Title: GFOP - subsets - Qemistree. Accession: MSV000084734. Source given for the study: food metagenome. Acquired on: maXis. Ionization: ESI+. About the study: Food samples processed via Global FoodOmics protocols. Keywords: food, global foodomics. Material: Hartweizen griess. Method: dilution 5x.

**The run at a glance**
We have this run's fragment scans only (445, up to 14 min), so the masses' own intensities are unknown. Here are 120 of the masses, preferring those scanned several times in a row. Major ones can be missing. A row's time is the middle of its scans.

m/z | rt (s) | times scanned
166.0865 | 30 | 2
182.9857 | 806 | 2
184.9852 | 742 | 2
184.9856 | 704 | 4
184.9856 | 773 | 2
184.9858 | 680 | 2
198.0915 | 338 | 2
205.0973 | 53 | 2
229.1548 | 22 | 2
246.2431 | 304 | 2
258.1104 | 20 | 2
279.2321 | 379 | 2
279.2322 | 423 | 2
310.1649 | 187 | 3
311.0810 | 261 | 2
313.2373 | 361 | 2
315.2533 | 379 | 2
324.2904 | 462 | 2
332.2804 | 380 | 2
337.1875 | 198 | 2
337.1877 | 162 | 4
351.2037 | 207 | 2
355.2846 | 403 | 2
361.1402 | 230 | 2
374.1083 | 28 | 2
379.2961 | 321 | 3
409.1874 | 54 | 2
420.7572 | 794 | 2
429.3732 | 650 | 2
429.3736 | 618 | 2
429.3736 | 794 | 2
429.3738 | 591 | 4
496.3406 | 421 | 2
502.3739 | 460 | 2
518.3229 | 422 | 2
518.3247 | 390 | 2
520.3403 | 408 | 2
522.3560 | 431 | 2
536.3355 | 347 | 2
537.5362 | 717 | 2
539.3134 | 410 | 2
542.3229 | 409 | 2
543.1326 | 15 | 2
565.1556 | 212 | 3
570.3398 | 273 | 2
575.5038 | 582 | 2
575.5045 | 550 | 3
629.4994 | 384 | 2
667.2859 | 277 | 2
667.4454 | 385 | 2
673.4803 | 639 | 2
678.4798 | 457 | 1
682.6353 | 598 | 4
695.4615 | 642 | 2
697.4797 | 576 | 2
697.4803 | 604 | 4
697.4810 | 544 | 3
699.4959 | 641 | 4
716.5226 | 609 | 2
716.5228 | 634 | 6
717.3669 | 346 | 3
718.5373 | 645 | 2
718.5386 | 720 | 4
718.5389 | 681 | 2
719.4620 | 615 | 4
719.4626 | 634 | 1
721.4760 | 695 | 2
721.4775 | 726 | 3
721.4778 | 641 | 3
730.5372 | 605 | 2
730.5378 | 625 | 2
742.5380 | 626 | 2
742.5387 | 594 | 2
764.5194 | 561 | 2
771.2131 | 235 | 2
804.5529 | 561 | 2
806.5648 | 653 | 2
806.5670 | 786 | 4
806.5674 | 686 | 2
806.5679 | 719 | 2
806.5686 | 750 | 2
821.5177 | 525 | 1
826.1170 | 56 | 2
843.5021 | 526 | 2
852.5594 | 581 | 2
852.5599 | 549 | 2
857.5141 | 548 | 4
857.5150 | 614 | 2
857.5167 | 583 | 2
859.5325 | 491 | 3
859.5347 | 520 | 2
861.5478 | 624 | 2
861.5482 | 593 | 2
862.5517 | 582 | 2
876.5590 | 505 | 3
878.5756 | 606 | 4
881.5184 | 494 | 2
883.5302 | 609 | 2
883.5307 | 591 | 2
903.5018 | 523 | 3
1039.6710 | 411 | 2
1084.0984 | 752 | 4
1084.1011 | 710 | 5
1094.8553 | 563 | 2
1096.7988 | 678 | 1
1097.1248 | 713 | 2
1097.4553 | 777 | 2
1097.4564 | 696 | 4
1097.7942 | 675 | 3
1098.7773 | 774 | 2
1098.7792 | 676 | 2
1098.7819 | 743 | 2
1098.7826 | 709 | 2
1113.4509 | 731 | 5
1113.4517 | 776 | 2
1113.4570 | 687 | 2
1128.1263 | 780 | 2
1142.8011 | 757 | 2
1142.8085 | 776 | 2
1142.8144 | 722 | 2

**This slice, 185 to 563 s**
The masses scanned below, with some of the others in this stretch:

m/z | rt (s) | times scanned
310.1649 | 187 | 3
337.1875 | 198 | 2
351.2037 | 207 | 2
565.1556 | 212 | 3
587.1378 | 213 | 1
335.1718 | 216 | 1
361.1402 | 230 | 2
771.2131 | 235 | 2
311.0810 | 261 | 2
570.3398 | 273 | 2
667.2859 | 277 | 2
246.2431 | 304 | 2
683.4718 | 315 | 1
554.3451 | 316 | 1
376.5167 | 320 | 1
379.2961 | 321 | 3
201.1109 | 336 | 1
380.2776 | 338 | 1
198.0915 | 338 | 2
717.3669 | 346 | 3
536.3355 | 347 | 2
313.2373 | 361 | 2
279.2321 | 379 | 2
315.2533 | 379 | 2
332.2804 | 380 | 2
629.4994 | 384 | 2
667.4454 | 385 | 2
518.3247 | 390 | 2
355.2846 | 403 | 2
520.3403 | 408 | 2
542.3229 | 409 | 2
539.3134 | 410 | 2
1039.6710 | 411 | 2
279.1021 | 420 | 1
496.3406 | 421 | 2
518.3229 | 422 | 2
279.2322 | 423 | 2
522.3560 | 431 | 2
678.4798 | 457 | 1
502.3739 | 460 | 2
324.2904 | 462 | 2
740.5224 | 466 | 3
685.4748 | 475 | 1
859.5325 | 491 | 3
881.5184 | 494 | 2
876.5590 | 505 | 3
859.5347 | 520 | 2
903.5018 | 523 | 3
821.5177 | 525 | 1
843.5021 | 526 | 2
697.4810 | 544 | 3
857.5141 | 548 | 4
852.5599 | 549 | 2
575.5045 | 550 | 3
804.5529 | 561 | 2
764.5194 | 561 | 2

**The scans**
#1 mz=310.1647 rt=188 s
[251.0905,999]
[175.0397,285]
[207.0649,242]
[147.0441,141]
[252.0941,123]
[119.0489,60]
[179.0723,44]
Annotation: The ion is C16H24NO5+.

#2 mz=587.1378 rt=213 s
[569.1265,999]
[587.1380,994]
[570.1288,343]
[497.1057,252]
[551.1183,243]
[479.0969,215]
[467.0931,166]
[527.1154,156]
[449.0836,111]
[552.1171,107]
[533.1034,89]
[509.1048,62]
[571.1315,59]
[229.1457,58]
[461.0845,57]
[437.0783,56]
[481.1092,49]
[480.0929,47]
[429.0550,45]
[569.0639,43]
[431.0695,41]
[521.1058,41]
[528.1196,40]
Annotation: Tentatively Schaftoside, O=c1cc(-c2ccc(O)cc2)oc2c(C3OCC(O)C(O)C3O)c(O)c(C3OC(CO)C(O)C(O)C3O)c(O)c12 (C26H28O14, [M+Na]+). Estimated probability 0.60. Class: Flavonoids.
Assigned peaks: 449.0836 C22H18NaO9+ | 481.1092 C23H22NaO10+ | 497.1057 C23H22NaO11+ (loss of C3H6O3) | 509.1048 C24H22NaO11+ (loss of C2H6O3) | 527.1154 C24H24NaO12+ (loss of C2H4O2) | 569.1265 C26H26NaO13+ (loss of H2O) | 587.1380 C26H28NaO14+ (precursor)
Ranked candidates for C26H28O14 [M+Na]+: Schaftoside, O=c1cc(-c2ccc(O)cc2)oc2c(C3OCC(O)C(O)C3O)c(O)c(C3OC(CO)C(O)C(O)C3O)c(O)c12 60% | Isoschaftoside, O=c1cc(-c2ccc(O)cc2)oc2c(C3OC(CO)C(O)C(O)C3O)c(O)c(C3OCC(O)C(O)C3O)c(O)c12 11% | COc1ccc(-c2cc(=O)c3c(O)c(C4OCC(O)C(O)C4O)c(O)c(C4OCC(O)C(O)C4O)c3o2)cc1O 3% | other 26%

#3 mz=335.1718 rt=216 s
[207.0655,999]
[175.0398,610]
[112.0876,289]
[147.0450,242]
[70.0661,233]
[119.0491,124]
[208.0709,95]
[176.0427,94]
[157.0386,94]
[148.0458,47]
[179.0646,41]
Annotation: Likely formula C16H22N4O4 ([M+H]+, ion C16H23N4O4+). Estimated probability 0.81.
Assigned peaks: 70.0661 C4H8N+ | 112.0876 C5H10N3+ | 119.0491 C8H7O+ | 147.0450 C9H7O2+ | 175.0398 C10H7O3+ | 207.0655 C11H11O4+
Ranked candidates for C16H22N4O4 [M+H]+: COc1cc(C=CC(=O)NC2CCCN2C(=N)N)cc(OC)c1O (in silico) 14% | other 86%

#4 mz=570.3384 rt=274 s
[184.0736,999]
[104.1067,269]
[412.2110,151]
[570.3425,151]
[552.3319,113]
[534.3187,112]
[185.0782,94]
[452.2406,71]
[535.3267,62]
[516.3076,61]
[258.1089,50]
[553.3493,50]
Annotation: Tentatively the lipid LPC 18:1;O3 (C26H52NO10P, [M+H]+). Estimated probability 0.92.
Assigned peaks: 104.1067 C5H14NO+ | 184.0736 C5H15NO4P+ | 412.2110 C17H35NO8P+ | 452.2406 C20H39NO8P+ | 516.3076 C26H47NO7P+ (loss of 3 H2O) | 534.3187 C26H49NO8P+ (loss of 2 H2O) | 552.3319 C26H51NO9P+ (loss of H2O) | 570.3425 C26H53NO10P+ (precursor)

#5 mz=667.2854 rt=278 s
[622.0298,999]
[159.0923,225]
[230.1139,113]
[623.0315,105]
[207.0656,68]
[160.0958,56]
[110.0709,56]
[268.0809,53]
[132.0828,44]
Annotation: Low-mass fragments fit 159.0923 C10H11N2+, 110.0709 C5H8N3+.

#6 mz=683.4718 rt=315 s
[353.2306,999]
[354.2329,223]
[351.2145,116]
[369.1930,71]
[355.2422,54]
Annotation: Tentative composition C36H68NaO10+. Estimated probability 0.52.
Assigned peaks: 351.2145 C18H32NaO5+ | 353.2306 C18H34NaO5+ | 355.2422 C27H31+

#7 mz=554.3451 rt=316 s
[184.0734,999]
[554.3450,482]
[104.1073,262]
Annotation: Likely formula C26H52NO9P ([M+H]+, ion C26H53NO9P+). Estimated probability 0.97. Class: Glycerophospholipids.
Assigned peaks: 104.1073 C5H14NO+ | 184.0734 C5H15NO4P+ | 554.3450 C26H53NO9P+ (precursor)
Ranked candidates for C26H52NO9P [M+H]+: CC(=O)OC(COCCCCCCCCCCCCCCCC(=O)O)COP(=O)([O-])OCC[N+](C)(C)C 9% | other 91%

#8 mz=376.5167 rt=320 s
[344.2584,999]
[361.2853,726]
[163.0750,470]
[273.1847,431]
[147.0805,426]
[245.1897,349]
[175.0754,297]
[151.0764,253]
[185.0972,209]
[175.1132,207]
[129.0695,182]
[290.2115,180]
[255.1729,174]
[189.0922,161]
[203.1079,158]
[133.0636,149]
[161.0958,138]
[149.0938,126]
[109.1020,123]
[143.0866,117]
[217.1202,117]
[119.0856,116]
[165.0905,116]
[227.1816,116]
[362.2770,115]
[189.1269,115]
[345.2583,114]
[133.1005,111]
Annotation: Low-mass fragments fit 129.0695 C10H9+, 119.0856 C9H11+.

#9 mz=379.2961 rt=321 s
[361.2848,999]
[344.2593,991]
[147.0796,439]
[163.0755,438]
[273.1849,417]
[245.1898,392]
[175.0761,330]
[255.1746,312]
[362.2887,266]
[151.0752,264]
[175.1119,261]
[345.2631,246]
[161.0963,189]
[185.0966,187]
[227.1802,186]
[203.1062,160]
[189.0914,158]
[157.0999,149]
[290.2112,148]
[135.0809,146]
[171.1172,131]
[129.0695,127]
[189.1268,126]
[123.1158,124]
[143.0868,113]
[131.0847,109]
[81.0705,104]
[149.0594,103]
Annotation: Tentative composition C22H39N2O3+. Estimated probability 0.54.
Assigned peaks: 81.0705 C6H9+ | 129.0695 C10H9+ | 135.0809 C9H11O+ | 147.0796 C10H11O+ | 149.0594 C9H9O2+ | 151.0752 C9H11O2+ | 161.0963 C11H13O+ | 163.0755 C10H11O2+ | 171.1172 C13H15+ | 175.0761 C11H11O2+ | 175.1119 C12H15O+ | 185.0966 C13H13O+ | 189.0914 C12H13O2+ | 189.1268 C13H17O+ | 203.1062 C13H15O2+ | 245.1898 C17H25O+ | 290.2112 C18H28NO2+ (loss of C4H11NO) | 344.2593 C22H34NO2+ (loss of H2O + NH3) | 361.2848 C22H37N2O2+ (loss of H2O)

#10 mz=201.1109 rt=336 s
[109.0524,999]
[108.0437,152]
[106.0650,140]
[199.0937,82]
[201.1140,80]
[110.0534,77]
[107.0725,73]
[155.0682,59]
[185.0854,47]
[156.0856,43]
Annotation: Likely formula C13H13NO ([M+H]+, ion C13H14NO+). The selected precursor is its M+1 isotope peak. Estimated probability 0.81.

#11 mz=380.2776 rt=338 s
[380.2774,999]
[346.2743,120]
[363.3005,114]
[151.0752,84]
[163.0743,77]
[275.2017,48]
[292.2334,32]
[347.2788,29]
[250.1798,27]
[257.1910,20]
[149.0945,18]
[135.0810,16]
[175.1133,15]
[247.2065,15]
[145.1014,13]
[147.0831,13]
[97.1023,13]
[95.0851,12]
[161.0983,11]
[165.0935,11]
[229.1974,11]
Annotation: Low-mass fragments fit 145.1014 C11H13+, 135.0810 C9H11O+, 95.0851 C7H11+.

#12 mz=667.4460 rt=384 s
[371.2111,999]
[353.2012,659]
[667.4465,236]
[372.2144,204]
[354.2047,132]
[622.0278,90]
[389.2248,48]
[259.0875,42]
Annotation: Tentative formulas, best first: C36H64N2O7P+ 0.08.

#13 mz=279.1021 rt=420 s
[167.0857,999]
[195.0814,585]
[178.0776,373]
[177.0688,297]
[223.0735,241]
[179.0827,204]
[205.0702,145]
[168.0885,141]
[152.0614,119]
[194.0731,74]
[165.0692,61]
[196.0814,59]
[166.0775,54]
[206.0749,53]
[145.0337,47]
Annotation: Tentative formulas, best first: C18H15O3+ 0.78. If C18H15O3+: peaks explained: 195.0814 C14H11O+, 167.0857 C13H11+, 165.0692 C13H9+.

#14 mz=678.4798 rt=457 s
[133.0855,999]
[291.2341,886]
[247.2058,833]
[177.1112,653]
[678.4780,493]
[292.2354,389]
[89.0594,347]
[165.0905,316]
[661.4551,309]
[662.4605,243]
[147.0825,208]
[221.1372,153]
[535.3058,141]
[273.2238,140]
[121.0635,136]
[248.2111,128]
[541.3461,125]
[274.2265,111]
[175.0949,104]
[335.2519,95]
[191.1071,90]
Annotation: Tentative composition C35H68NO11+. The call may need more than this one scan. Estimated probability 0.65.
Assigned peaks: 89.0594 C4H9O2+ | 133.0855 C6H13O3+ | 165.0905 C10H13O2+ | 191.1071 C12H15O2+ | 247.2058 C17H27O+ | 661.4551 C35H65O11+ (loss of NH3) | 678.4780 C35H68NO11+ (precursor)
Ranked candidates for C35H64O11 [M+NH4]+: CCCCCCCCCc1ccc(OCCOCCOCCOCCOCCOCCOCCOCCOCCOCCO)cc1 18% | CC(C)C(C)CC(C)(C)c1ccc(OCCOCCOCCOCCOCCOCCOCCOCCOCCOCCO)cc1 3% | CC(C)CC(C)CC(C)c1ccc(OCCOCCOCCOCCOCCOCCOCCOCCOCCOCCO)cc1 3% | CC(C)CCCCCCc1ccc(OCCOCCOCCOCCOCCOCCOCCOCCOCCOCCO)cc1 3% | CCCCCCC(C)(C)c1ccc(OCCOCCOCCOCCOCCOCCOCCOCCOCCOCCO)cc1 3% | other 70%

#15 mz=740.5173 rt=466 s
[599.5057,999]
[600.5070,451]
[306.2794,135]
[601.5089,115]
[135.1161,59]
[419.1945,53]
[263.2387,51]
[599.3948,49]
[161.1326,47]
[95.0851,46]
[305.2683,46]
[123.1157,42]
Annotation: Tentatively the lipid PE 34:1 (C39H76NO8P, [M+Na]+). This ion alone may not settle the call. Estimated probability 0.66.
Assigned peaks: 95.0851 C7H11+ | 135.1161 C10H15+ | 161.1326 C12H17+ | 305.2683 C17H37O4+ | 306.2794 C20H36NO+

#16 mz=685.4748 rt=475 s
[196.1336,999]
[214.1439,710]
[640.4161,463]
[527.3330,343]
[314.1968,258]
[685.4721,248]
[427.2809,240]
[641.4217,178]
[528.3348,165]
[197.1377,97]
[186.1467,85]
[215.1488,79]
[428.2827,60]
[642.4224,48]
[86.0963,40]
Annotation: [M+NH4]+ of C35H61N3O9; a weak lead is Enniatin I, CCC(C)C1OC(=O)C(C(C)C)N(C)C(=O)C(C(C)C)OC(=O)C(C(C)C)N(C)C(=O)C(C(C)CC)OC(=O)C(C(C)C)N(C)C1=O or something close to it. Estimated probability 0.52. Class: Peptidomimetics.
Assigned peaks: 86.0963 C5H12N+ | 196.1336 C11H18NO2+ | 214.1439 C11H20NO3+ | 314.1968 C16H28NO5+ | 427.2809 C22H39N2O6+ | 527.3330 C27H47N2O8+ | 640.4161 C33H58N3O9+ (loss of C2H7N) | 685.4721 C35H65N4O9+ (precursor)

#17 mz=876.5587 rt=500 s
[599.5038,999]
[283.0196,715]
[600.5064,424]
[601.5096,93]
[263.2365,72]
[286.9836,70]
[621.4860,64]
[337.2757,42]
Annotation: Tentative composition C45H83NO13P+. Estimated probability 0.66.
Assigned peaks: 263.2365 C18H31O+ | 599.5038 C39H67O4+ | 621.4860 C34H70O7P+

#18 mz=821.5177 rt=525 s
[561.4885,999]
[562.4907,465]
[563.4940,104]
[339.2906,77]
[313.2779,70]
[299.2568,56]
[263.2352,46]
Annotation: Likely formula C42H77O13P ([M+H]+, ion C42H78O13P+). Estimated probability 0.89. Class: Glycerophospholipids.
Assigned peaks: 339.2906 C21H39O3+ | 561.4885 C36H65O4+

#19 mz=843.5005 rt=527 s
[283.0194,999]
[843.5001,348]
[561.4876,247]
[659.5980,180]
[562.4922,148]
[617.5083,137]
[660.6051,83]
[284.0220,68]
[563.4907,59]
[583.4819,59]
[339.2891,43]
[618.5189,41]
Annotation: Elutes with scan 18, and the two masses fit one molecule, C42H77O13P, as [M+H]+ there and [M+Na]+ here. Likely the lipid PI 33:2 (C42H77O13P, [M+Na]+). This ion alone may not settle the call. Estimated probability 0.87.
Assigned peaks: 283.0194 C6H13NaO9P+ | 339.2891 C21H39O3+ | 583.4819 C33H69NaO4P+ | 617.5083 C39H70O3P+ | 843.5001 C42H77NaO13P+ (precursor)

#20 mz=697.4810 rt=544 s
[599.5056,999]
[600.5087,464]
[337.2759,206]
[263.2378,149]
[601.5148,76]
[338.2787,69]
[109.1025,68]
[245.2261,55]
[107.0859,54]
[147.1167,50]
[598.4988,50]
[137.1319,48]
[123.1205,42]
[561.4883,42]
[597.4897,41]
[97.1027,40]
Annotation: Likely formula C39H69O8P ([M+H]+, ion C39H70O8P+). Estimated probability 0.96. Class: Glycerophospholipids.
Assigned peaks: 107.0859 C8H11+ | 137.1319 C10H17+ | 147.1167 C11H15+ | 245.2261 C18H29+ | 263.2378 C18H31O+ | 561.4883 C36H65O4+ | 597.4897 C39H65O4+ | 599.5056 C39H67O4+ (loss of H3PO4)

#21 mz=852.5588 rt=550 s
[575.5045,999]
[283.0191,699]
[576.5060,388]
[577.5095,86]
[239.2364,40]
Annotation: Tentative composition C43H83NO13P+. Estimated probability 0.54.
Assigned peaks: 239.2364 C16H31O+ | 575.5045 C37H67O4+

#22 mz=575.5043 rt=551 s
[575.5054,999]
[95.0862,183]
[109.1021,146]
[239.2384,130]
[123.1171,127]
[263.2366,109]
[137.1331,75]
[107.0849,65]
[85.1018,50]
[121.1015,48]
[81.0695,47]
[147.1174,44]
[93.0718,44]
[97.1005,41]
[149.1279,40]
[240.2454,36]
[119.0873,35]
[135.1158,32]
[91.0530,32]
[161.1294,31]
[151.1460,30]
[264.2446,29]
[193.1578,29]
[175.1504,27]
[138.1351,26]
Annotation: Likely formula C37H68O5 ([M+H-H2O]+, ion C37H67O4+). Estimated probability 0.91. Class: Glycerolipids.
Assigned peaks: 81.0695 C6H9+ | 85.1018 C6H13+ | 95.0862 C7H11+ | 97.1005 C7H13+ | 107.0849 C8H11+ | 109.1021 C8H13+ | 121.1015 C9H13+ | 123.1171 C9H15+ | 137.1331 C10H17+ | 147.1174 C11H15+ | 263.2366 C18H31O+ | 575.5054 C37H67O4+ (precursor)

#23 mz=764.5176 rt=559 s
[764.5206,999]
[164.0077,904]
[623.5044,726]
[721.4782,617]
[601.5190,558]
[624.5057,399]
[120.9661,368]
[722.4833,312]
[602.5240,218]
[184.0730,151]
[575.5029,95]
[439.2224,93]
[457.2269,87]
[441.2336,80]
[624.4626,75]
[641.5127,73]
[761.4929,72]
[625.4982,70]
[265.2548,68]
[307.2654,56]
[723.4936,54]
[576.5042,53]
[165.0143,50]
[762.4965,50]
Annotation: The ion is C41H76NNaO8P+. Estimated probability 0.98. Class: Glycerophospholipids.
Assigned peaks: 164.0077 C2H8NNaO4P+ | 439.2224 C21H37NaO6P+ | 625.4982 C37H70O5P+ | 721.4782 C39H71NaO8P+ (loss of C2H5N) | 723.4936 C39H73NaO8P+ (loss of C2H3N) | 764.5206 C41H76NNaO8P+ (precursor)

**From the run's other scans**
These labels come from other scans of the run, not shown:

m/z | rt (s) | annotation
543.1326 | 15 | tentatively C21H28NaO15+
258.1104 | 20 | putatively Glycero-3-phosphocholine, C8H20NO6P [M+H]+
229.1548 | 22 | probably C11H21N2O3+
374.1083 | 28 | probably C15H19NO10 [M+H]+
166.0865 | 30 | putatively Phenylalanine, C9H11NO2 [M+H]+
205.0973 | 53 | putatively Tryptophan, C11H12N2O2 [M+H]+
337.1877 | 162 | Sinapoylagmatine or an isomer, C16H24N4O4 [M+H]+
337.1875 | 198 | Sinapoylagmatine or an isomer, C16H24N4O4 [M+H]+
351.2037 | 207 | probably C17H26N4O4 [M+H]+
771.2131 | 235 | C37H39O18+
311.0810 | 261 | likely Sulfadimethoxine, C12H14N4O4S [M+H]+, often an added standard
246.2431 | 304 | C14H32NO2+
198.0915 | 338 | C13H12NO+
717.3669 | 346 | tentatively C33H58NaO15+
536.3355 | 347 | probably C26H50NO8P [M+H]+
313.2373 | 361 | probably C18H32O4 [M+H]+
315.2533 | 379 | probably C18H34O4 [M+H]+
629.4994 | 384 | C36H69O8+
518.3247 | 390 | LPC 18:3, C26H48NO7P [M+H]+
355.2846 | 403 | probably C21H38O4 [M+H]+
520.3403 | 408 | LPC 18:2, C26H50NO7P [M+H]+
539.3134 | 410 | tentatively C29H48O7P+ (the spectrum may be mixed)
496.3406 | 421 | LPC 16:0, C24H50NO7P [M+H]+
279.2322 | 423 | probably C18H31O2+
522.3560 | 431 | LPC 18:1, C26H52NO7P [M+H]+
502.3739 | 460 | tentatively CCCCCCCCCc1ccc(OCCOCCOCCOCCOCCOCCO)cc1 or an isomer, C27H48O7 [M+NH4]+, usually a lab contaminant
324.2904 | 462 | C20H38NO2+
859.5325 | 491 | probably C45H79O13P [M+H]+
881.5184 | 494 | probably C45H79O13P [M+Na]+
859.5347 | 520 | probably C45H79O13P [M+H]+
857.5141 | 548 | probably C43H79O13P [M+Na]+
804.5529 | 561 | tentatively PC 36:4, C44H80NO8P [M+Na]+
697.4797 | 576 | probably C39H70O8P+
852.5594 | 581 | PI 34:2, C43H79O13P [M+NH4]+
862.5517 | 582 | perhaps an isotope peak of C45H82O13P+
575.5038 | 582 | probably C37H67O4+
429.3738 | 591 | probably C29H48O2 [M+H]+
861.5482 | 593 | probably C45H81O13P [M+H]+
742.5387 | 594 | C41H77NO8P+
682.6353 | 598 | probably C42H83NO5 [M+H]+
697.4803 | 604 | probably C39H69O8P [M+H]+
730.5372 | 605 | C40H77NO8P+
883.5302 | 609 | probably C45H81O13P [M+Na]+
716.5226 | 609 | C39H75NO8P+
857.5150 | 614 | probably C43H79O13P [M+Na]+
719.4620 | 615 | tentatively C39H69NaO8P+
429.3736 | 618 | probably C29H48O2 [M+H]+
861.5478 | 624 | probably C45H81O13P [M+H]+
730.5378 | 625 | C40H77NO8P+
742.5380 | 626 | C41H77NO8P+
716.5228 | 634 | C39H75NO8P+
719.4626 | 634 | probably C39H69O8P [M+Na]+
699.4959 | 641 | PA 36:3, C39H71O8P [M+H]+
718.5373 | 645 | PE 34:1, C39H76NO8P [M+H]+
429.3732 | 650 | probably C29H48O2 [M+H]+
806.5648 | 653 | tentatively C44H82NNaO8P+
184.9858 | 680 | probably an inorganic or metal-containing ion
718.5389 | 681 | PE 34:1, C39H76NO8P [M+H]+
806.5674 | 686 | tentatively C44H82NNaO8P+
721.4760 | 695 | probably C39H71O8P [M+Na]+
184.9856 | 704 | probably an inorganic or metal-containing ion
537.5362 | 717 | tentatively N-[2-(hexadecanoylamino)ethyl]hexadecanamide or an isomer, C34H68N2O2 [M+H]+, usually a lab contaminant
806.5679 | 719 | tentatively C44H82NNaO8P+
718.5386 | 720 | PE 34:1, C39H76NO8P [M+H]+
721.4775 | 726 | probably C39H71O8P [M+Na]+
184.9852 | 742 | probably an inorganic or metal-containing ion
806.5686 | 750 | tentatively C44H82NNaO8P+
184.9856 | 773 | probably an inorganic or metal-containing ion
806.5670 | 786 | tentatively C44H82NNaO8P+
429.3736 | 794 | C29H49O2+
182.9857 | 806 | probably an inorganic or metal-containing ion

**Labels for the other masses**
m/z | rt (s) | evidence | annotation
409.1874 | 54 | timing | probably [2M+H]+ of the molecule that gives 205.0973 (putatively Tryptophan)
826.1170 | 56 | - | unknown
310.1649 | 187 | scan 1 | probably C16H24NO5+
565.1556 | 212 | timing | probably [M+H]+ of the molecule that gives 587.1378 (tentatively Schaftoside)
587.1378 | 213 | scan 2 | tentatively Schaftoside, C26H28O14 [M+Na]+
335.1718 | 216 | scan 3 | probably C16H22N4O4 [M+H]+
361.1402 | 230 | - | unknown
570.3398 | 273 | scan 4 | tentatively LPC 18:1;O3, C26H52NO10P [M+H]+
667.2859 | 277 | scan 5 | unknown
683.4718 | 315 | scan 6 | tentatively C36H68NaO10+
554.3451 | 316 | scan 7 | probably C26H52NO9P [M+H]+
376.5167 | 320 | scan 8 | unknown
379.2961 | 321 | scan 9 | tentatively C22H39N2O3+
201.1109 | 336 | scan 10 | perhaps an isotope peak of C13H14NO+
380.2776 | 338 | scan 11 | unknown
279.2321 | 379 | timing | probably [M+H-2H2O]+ of the molecule that gives 315.2533 (C18H34O4)
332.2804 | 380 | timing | probably [M+NH4]+ of the molecule that gives 315.2533 (C18H34O4)
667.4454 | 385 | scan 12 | unknown
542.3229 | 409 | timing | probably [M+Na]+ of the molecule that gives 520.3403 (LPC 18:2)
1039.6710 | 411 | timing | probably [2M+H]+ of the molecule that gives 520.3403 (LPC 18:2)
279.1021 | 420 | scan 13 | unknown
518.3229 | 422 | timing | probably [M+Na]+ of the molecule that gives 496.3406 (LPC 16:0)
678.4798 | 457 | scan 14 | tentatively C35H68NO11+
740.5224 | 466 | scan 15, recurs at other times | tentatively PE 34:1, C39H76NO8P [M+Na]+ (perhaps background, or a peak's tail)
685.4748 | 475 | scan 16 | tentatively Enniatin I or an isomer, C35H61N3O9 [M+NH4]+
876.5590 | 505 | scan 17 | tentatively C45H83NO13P+
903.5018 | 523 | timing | probably [M+2Na-H]+ of the molecule that gives 859.5347 (C45H79O13P)
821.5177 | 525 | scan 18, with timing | probably [M+H]+ of the molecule that gives 843.5021 (likely PI 33:2)
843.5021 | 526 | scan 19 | likely PI 33:2, C42H77O13P [M+Na]+
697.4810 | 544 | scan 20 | probably C39H69O8P [M+H]+
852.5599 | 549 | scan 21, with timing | probably [M+NH4]+ of the molecule that gives 857.5141 (C43H79O13P)
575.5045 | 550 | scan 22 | probably C37H68O5 [M+H-H2O]+
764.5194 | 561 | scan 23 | C41H76NNaO8P+
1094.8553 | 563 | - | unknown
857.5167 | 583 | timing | probably [M+Na]+ of the molecule that gives 852.5594 (PI 34:2)
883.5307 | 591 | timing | probably [M+Na]+ of the molecule that gives 861.5482 (C45H81O13P)
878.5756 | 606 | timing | probably [M+NH4]+ of the molecule that gives 883.5302 (C45H81O13P)
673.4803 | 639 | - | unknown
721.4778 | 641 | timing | probably [M+Na]+ of the molecule that gives 699.4959 (PA 36:3)
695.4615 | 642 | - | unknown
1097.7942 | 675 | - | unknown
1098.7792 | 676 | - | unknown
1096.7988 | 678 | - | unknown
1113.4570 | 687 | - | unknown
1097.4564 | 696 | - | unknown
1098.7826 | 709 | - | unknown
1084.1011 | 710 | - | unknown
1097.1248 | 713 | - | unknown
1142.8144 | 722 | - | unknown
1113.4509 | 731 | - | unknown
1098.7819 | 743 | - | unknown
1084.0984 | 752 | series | probably a PEG-type polymer or detergent, one of a series 44.026 Da apart in neutral mass
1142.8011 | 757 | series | probably a PEG-type polymer or detergent, one of a series 44.026 Da apart in neutral mass
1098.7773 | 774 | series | probably a PEG-type polymer or detergent, one of a series 44.026 Da apart in neutral mass
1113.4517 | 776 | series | probably a PEG-type polymer or detergent, one of a series 44.026 Da apart in neutral mass
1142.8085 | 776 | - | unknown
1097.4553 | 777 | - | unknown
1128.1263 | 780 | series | probably a PEG-type polymer or detergent, one of a series 44.026 Da apart in neutral mass
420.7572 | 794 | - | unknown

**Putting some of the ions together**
- At 53 s, 2 masses probably come from one molecule, putatively Tryptophan (C11H12N2O2): 205.0973 [M+H]+ and 409.1874 [2M+H]+.
- At 213 s, 2 masses probably come from one molecule, tentatively Schaftoside (C26H28O14): 587.1378 [M+Na]+ and 565.1556 [M+H]+.
- At 379 s, 3 masses probably come from one molecule, C18H34O4: 315.2533 [M+H]+, 332.2804 [M+NH4]+ and 279.2321 [M+H-2H2O]+.
- At 408 s, 3 masses probably come from one molecule, LPC 18:2 (C26H50NO7P): 520.3403 [M+H]+, 542.3229 [M+Na]+ and 1039.6710 [2M+H]+.
- At 421 s, 2 masses probably come from one molecule, LPC 16:0 (C24H50NO7P): 496.3406 [M+H]+ and 518.3229 [M+Na]+.
- At 520 s, 2 masses probably come from one molecule, C45H79O13P: 859.5347 [M+H]+ and 903.5018 [M+2Na-H]+.
- At 526 s, 2 masses probably come from one molecule, likely PI 33:2 (C42H77O13P): 843.5021 [M+Na]+ and 821.5177 [M+H]+.
- At 548 s, 2 masses probably come from one molecule, C43H79O13P: 857.5141 [M+Na]+ and 852.5599 [M+NH4]+.
- At 581 s, 2 masses probably come from one molecule, PI 34:2 (C43H79O13P): 852.5594 [M+NH4]+ and 857.5167 [M+Na]+.
- At 593 s, 2 masses probably come from one molecule, C45H81O13P: 861.5482 [M+H]+ and 883.5307 [M+Na]+.
- At 609 s, 2 masses probably come from one molecule, C45H81O13P: 883.5302 [M+Na]+ and 878.5756 [M+NH4]+.
- At 641 s, 2 masses probably come from one molecule, PA 36:3 (C39H71O8P): 699.4959 [M+H]+ and 721.4778 [M+Na]+.